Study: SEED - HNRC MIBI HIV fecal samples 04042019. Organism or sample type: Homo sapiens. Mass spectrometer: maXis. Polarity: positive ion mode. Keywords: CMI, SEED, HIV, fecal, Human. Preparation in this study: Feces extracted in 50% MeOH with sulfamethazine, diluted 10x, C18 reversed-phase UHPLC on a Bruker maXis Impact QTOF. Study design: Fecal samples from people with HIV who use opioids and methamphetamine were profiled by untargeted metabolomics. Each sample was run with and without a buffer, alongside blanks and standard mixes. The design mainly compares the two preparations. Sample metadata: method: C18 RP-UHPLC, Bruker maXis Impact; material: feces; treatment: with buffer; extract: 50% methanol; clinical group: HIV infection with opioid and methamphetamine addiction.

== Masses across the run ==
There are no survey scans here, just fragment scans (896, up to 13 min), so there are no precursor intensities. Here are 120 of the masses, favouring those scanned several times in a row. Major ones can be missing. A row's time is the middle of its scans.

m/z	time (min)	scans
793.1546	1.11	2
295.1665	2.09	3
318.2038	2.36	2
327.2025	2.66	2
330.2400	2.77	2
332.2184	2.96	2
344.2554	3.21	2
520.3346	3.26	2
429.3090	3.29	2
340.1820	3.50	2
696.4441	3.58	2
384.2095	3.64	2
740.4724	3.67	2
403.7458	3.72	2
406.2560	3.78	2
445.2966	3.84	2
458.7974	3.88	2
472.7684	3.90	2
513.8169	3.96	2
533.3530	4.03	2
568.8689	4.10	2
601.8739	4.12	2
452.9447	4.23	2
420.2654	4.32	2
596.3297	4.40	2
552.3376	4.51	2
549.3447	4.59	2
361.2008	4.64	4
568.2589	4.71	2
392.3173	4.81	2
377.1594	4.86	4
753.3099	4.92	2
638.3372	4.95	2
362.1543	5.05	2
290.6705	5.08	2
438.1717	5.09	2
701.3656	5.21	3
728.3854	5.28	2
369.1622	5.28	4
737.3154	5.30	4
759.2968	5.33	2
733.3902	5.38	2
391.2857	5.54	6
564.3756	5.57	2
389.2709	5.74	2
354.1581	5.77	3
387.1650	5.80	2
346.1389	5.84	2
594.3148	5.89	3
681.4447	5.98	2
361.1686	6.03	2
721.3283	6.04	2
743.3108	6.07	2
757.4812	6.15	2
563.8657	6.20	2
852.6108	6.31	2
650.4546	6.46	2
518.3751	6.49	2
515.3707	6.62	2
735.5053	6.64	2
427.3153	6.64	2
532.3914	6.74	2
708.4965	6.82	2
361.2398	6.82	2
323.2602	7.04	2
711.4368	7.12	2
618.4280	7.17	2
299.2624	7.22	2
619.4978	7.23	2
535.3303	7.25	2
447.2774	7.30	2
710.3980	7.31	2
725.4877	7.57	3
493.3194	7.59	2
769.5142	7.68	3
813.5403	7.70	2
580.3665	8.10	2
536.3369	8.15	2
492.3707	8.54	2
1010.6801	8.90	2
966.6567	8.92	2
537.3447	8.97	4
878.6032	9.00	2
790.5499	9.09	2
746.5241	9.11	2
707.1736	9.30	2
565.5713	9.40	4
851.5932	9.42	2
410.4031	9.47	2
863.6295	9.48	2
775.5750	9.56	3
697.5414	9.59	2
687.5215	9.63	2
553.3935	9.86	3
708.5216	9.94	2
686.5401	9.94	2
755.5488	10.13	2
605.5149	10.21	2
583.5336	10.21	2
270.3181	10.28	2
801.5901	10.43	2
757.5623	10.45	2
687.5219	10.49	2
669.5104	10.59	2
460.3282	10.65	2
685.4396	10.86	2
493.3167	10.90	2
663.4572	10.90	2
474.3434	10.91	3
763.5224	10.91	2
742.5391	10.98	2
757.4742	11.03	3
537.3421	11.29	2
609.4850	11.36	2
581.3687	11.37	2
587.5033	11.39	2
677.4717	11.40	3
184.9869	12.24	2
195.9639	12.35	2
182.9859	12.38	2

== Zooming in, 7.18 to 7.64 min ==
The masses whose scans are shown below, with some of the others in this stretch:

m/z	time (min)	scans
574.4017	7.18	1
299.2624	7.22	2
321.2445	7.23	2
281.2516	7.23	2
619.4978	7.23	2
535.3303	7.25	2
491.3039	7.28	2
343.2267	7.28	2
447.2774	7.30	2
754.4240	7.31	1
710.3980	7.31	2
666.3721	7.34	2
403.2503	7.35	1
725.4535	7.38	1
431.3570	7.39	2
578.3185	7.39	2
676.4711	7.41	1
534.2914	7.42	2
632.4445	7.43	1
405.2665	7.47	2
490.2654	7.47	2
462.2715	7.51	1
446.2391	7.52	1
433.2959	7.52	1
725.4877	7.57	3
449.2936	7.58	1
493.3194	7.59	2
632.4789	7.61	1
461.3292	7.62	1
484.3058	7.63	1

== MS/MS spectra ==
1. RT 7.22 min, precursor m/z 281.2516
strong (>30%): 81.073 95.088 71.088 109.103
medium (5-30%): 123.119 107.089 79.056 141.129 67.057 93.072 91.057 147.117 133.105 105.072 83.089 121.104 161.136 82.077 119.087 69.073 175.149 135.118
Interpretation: The ion is C18H33O2+. Much of the strong signal is not assigned to this ion.

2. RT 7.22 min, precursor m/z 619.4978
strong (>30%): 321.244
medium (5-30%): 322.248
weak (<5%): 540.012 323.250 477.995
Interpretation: Tentative composition C36H68NaO6+. This scan alone may not settle the call. (p = 0.83)

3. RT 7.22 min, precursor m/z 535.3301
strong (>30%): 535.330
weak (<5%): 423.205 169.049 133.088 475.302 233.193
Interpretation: C28H48NaO8+; most likely C28H48O8 as [M+Na]+. No structure assigned. (p = 0.82).
Structure candidates for C28H48O8 [M+Na]+, most likely first: CCCCCCCCc1ccc(OCCOCCOCCOCCOCCOCCOC(C)=O)cc1 (0.24); CC(=O)OCCOCCOCCOCCOCCOCCOc1ccc(C(C)(C)CC(C)(C)C)cc1 (in silico) (0.07); not listed (0.69)
Peak assignments: 535.330 precursor; 475.302 C26H44NaO6+; 423.205 C20H32NaO8+; 233.193 C16H25O+

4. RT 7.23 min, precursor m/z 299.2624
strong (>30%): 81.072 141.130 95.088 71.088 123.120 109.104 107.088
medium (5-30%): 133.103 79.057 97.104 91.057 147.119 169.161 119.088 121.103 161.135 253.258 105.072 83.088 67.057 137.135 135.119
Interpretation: Tentatively 10-Oxooctadecanoic acid, CCCCCCCCC(=O)CCCCCCCCC(=O)O (C18H34O3, [M+H]+). (p = 0.65).
Structure candidates for C18H34O3 [M+H]+, most likely first: 10-Oxooctadecanoic acid, CCCCCCCCC(=O)CCCCCCCCC(=O)O (0.65); not listed (0.35)
Peak assignments: 169.161 C11H21O+; 161.135 C12H17+; 147.119 C11H15+; 141.130 C9H17O+; 137.135 C10H17+; 135.119 C10H15+; 133.103 C10H13+; 121.103 C9H13+; 119.088 C9H11+; 107.088 C8H11+; 105.072 C8H9+; 83.088 C6H11+; 81.072 C6H9+; 79.057 C6H7+

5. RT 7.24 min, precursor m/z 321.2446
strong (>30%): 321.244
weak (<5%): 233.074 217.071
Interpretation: Appears at about the same time as scan 4, and together they fit one molecule, C18H34O3, as [M+H]+ there and [M+Na]+ here. Going by this scan only: Tentative composition C20H33O3+. This scan alone may not settle the call.

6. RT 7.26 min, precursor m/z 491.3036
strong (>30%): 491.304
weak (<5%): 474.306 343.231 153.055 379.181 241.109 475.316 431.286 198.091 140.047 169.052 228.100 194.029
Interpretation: Tentative composition C26H44NaO7+. This scan alone may not settle the call.

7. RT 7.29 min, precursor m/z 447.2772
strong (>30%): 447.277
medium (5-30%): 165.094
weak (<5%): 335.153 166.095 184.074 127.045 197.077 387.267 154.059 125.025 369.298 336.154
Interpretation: C24H40NaO6+; most likely C24H40O6 as [M+Na]+. No structure assigned. This scan alone may not settle the call. (p = 0.86).
Peak assignments: 447.277 precursor; 335.153 C16H24NaO6+; 165.094 C10H13O2+; 125.025 C6H5O3+

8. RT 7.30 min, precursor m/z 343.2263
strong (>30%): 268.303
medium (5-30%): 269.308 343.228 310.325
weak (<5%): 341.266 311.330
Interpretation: Appears at about the same time as scan 4, and together they fit one molecule, C18H34O3, as [M+H]+ there and [M+2Na-H]+ here. Without that clue: Tentative composition C20H32NaO3+. This scan alone may not settle the call. Much of the strong signal is not assigned to this ion.

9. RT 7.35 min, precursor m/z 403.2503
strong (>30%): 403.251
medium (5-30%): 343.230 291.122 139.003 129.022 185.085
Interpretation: C22H36NaO5+; most likely C22H36O5 as [M+Na]+. No structure assigned. This scan alone may not settle the call. (p = 0.73).
Peak assignments: 403.251 precursor; 291.122 C14H20NaO5+

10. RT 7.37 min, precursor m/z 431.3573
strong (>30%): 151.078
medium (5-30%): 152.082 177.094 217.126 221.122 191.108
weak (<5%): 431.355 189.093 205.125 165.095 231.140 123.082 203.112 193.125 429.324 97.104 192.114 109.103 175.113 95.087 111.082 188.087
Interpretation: The ion is C28H47O3+. This scan alone may not settle the call. Much of the strong signal is not assigned to this ion.

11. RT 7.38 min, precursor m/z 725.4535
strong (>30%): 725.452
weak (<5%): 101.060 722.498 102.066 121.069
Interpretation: Tentative composition C43H67O5P2+. This scan alone may not settle the call.

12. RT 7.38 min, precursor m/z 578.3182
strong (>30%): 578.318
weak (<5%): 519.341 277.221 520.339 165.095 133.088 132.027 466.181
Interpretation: Tentative composition C29H49NNaO7S+. Another ion of the same compound would help confirm this. (p = 0.71).
Peak assignments: 578.318 precursor; 165.095 C7H17O2S+; 132.027 C2H7NNaO4+

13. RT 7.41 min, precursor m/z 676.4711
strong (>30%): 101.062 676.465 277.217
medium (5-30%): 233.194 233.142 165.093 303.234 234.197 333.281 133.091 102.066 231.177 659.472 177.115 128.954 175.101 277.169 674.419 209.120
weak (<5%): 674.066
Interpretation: C35H66NO11+; most likely C35H62O11 as [M+NH4]+. No structure assigned.

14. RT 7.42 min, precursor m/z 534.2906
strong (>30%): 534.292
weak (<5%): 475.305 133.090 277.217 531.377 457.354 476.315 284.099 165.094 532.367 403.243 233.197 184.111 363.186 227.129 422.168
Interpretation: Tentative composition C27H45NNaO6S+. This scan alone may not settle the call. (p = 0.70).
Peak assignments: 534.292 precursor; 475.305 C26H44NaO6+; 422.168 C19H29NNaO6S+; 284.099 C13H18NO4S+; 233.197 C13H29OS+; 184.111 C11H15NNa+; 165.094 C10H13O2+

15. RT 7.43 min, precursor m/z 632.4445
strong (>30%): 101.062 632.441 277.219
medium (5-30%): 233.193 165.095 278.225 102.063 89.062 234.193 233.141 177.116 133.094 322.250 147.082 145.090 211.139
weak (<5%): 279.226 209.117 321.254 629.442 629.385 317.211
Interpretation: The ion is C33H62NO10+. This scan alone may not settle the call. Much of the strong signal is not assigned to this ion.

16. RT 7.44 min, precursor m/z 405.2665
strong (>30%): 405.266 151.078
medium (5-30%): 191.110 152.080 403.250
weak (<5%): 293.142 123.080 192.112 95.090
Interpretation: Tentative composition C22H38NaO5+. This scan alone may not settle the call. (p = 0.70).
Structure candidates for C22H38O5 [M+Na]+, most likely first: misoprostol, CCCCC(C)(O)CC=CC1C(O)CC(=O)C1CCCCCCC(=O)OC (0.17); 4-(12-hydroxyoctadec-9-enoxy)-4-oxobut-2-enoic acid, CCCCCCC(O)CC=CCCCCCCCCOC(=O)C=CC(=O)O (0.03); not listed (0.80)
Peak assignments: 405.266 precursor; 191.110 C12H15O2+; 151.078 C9H11O2+

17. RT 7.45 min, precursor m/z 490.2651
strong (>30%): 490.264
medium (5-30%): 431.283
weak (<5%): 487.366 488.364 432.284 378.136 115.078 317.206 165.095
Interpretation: Tentative composition C25H41NNaO5S+. Another ion of the same compound would help confirm this. (p = 0.50).
Peak assignments: 490.264 precursor; 431.283 C24H40NaO5+; 378.136 C17H25NNaO5S+; 165.095 C7H17O2S+

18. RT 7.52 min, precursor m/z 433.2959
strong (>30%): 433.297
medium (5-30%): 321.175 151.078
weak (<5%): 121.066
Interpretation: Tentative composition C24H42NaO5+. Another ion of the same compound would help confirm this.

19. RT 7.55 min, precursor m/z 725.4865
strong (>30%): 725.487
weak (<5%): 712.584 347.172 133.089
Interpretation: Tentative composition C38H70NaO11+. Another ion of the same compound would help confirm this.

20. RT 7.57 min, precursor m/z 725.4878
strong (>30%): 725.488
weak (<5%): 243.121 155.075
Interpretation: C38H70NaO11+; most likely C38H70O11 as [M+Na]+. No structure assigned. Another ion of the same compound would help confirm this. (p = 0.70)

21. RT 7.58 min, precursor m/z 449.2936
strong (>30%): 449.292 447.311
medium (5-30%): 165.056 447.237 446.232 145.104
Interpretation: Tentative composition C24H42NaO6+. Another ion of the same compound would help confirm this.

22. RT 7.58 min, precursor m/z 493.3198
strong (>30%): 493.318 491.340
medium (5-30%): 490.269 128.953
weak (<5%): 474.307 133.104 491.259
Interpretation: Tentative composition C26H46NaO7+. Another ion of the same compound would help confirm this.

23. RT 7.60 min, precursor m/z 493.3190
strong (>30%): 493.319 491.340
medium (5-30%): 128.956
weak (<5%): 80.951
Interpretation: Tentative composition C26H46NaO7+. Another ion of the same compound would help confirm this.

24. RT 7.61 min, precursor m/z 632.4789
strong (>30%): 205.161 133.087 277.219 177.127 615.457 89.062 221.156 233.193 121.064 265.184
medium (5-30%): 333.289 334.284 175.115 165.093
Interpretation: Tentative composition C34H66NO9+. This scan alone may not settle the call. (p = 0.65).
Peak assignments: 615.457 C34H63O9+; 277.219 C18H29O2+; 233.193 C16H25O+; 221.156 C14H21O2+; 205.161 C14H21O+; 165.093 C10H13O2+; 121.064 C8H9O+

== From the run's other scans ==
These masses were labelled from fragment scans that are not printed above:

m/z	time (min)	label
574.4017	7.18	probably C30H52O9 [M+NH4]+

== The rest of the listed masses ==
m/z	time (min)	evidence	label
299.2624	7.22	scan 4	tentatively 10-Oxooctadecanoic acid, C18H34O3 [M+H]+
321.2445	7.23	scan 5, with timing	tentatively C20H33O3+, though it may just be [M+Na]+ of the molecule that gives 299.2624 (tentatively 10-Oxooctadecanoic acid)
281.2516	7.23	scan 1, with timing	probably [M+H-H2O]+ of the molecule that gives 299.2624 (tentatively 10-Oxooctadecanoic acid)
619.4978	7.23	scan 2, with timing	probably [2M+Na]+ of the molecule that gives 299.2624 (tentatively 10-Oxooctadecanoic acid)
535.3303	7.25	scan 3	probably C28H48O8 [M+Na]+, in a PEG-type series, so probably a contaminant
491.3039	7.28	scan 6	tentatively C26H44NaO7+, in a PEG-type series, so probably a contaminant
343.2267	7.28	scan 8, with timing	tentatively C20H32NaO3+ (the spectrum may be mixed), though it may just be [M+2Na-H]+ of the molecule that gives 299.2624 (tentatively 10-Oxooctadecanoic acid)
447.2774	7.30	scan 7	probably C24H40O6 [M+Na]+, in a PEG-type series, so probably a contaminant
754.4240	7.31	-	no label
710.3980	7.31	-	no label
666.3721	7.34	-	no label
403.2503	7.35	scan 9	probably C22H36O5 [M+Na]+, in a PEG-type series, so probably a contaminant
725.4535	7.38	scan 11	tentatively C43H67O5P2+
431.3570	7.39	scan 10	probably C28H47O3+ (the spectrum may be mixed)
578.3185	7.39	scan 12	tentatively C29H49NNaO7S+
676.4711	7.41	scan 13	probably C35H62O11 [M+NH4]+
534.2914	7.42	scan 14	tentatively C27H45NNaO6S+
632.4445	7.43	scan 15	probably C33H62NO10+ (the spectrum may be mixed)
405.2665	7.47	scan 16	tentatively C22H38NaO5+, in a PEG-type series, so probably a contaminant
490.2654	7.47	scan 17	tentatively C25H41NNaO5S+
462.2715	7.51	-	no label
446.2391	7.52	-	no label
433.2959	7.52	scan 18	tentatively C24H42NaO5+
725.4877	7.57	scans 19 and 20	probably C38H70O11 [M+Na]+, in a PEG-type series, so probably a contaminant
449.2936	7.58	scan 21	tentatively C24H42NaO6+, in a PEG-type series, so probably a contaminant
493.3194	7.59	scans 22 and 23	tentatively C26H46NaO7+, in a PEG-type series, so probably a contaminant
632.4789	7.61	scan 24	tentatively C34H66NO9+
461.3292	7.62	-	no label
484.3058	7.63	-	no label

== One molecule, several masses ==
- At 7.22 min, 3 masses probably come from one molecule, tentatively 10-Oxooctadecanoic acid (C18H34O3): 299.2624 [M+H]+, 281.2516 [M+H-H2O]+ and 619.4978 [2M+Na]+.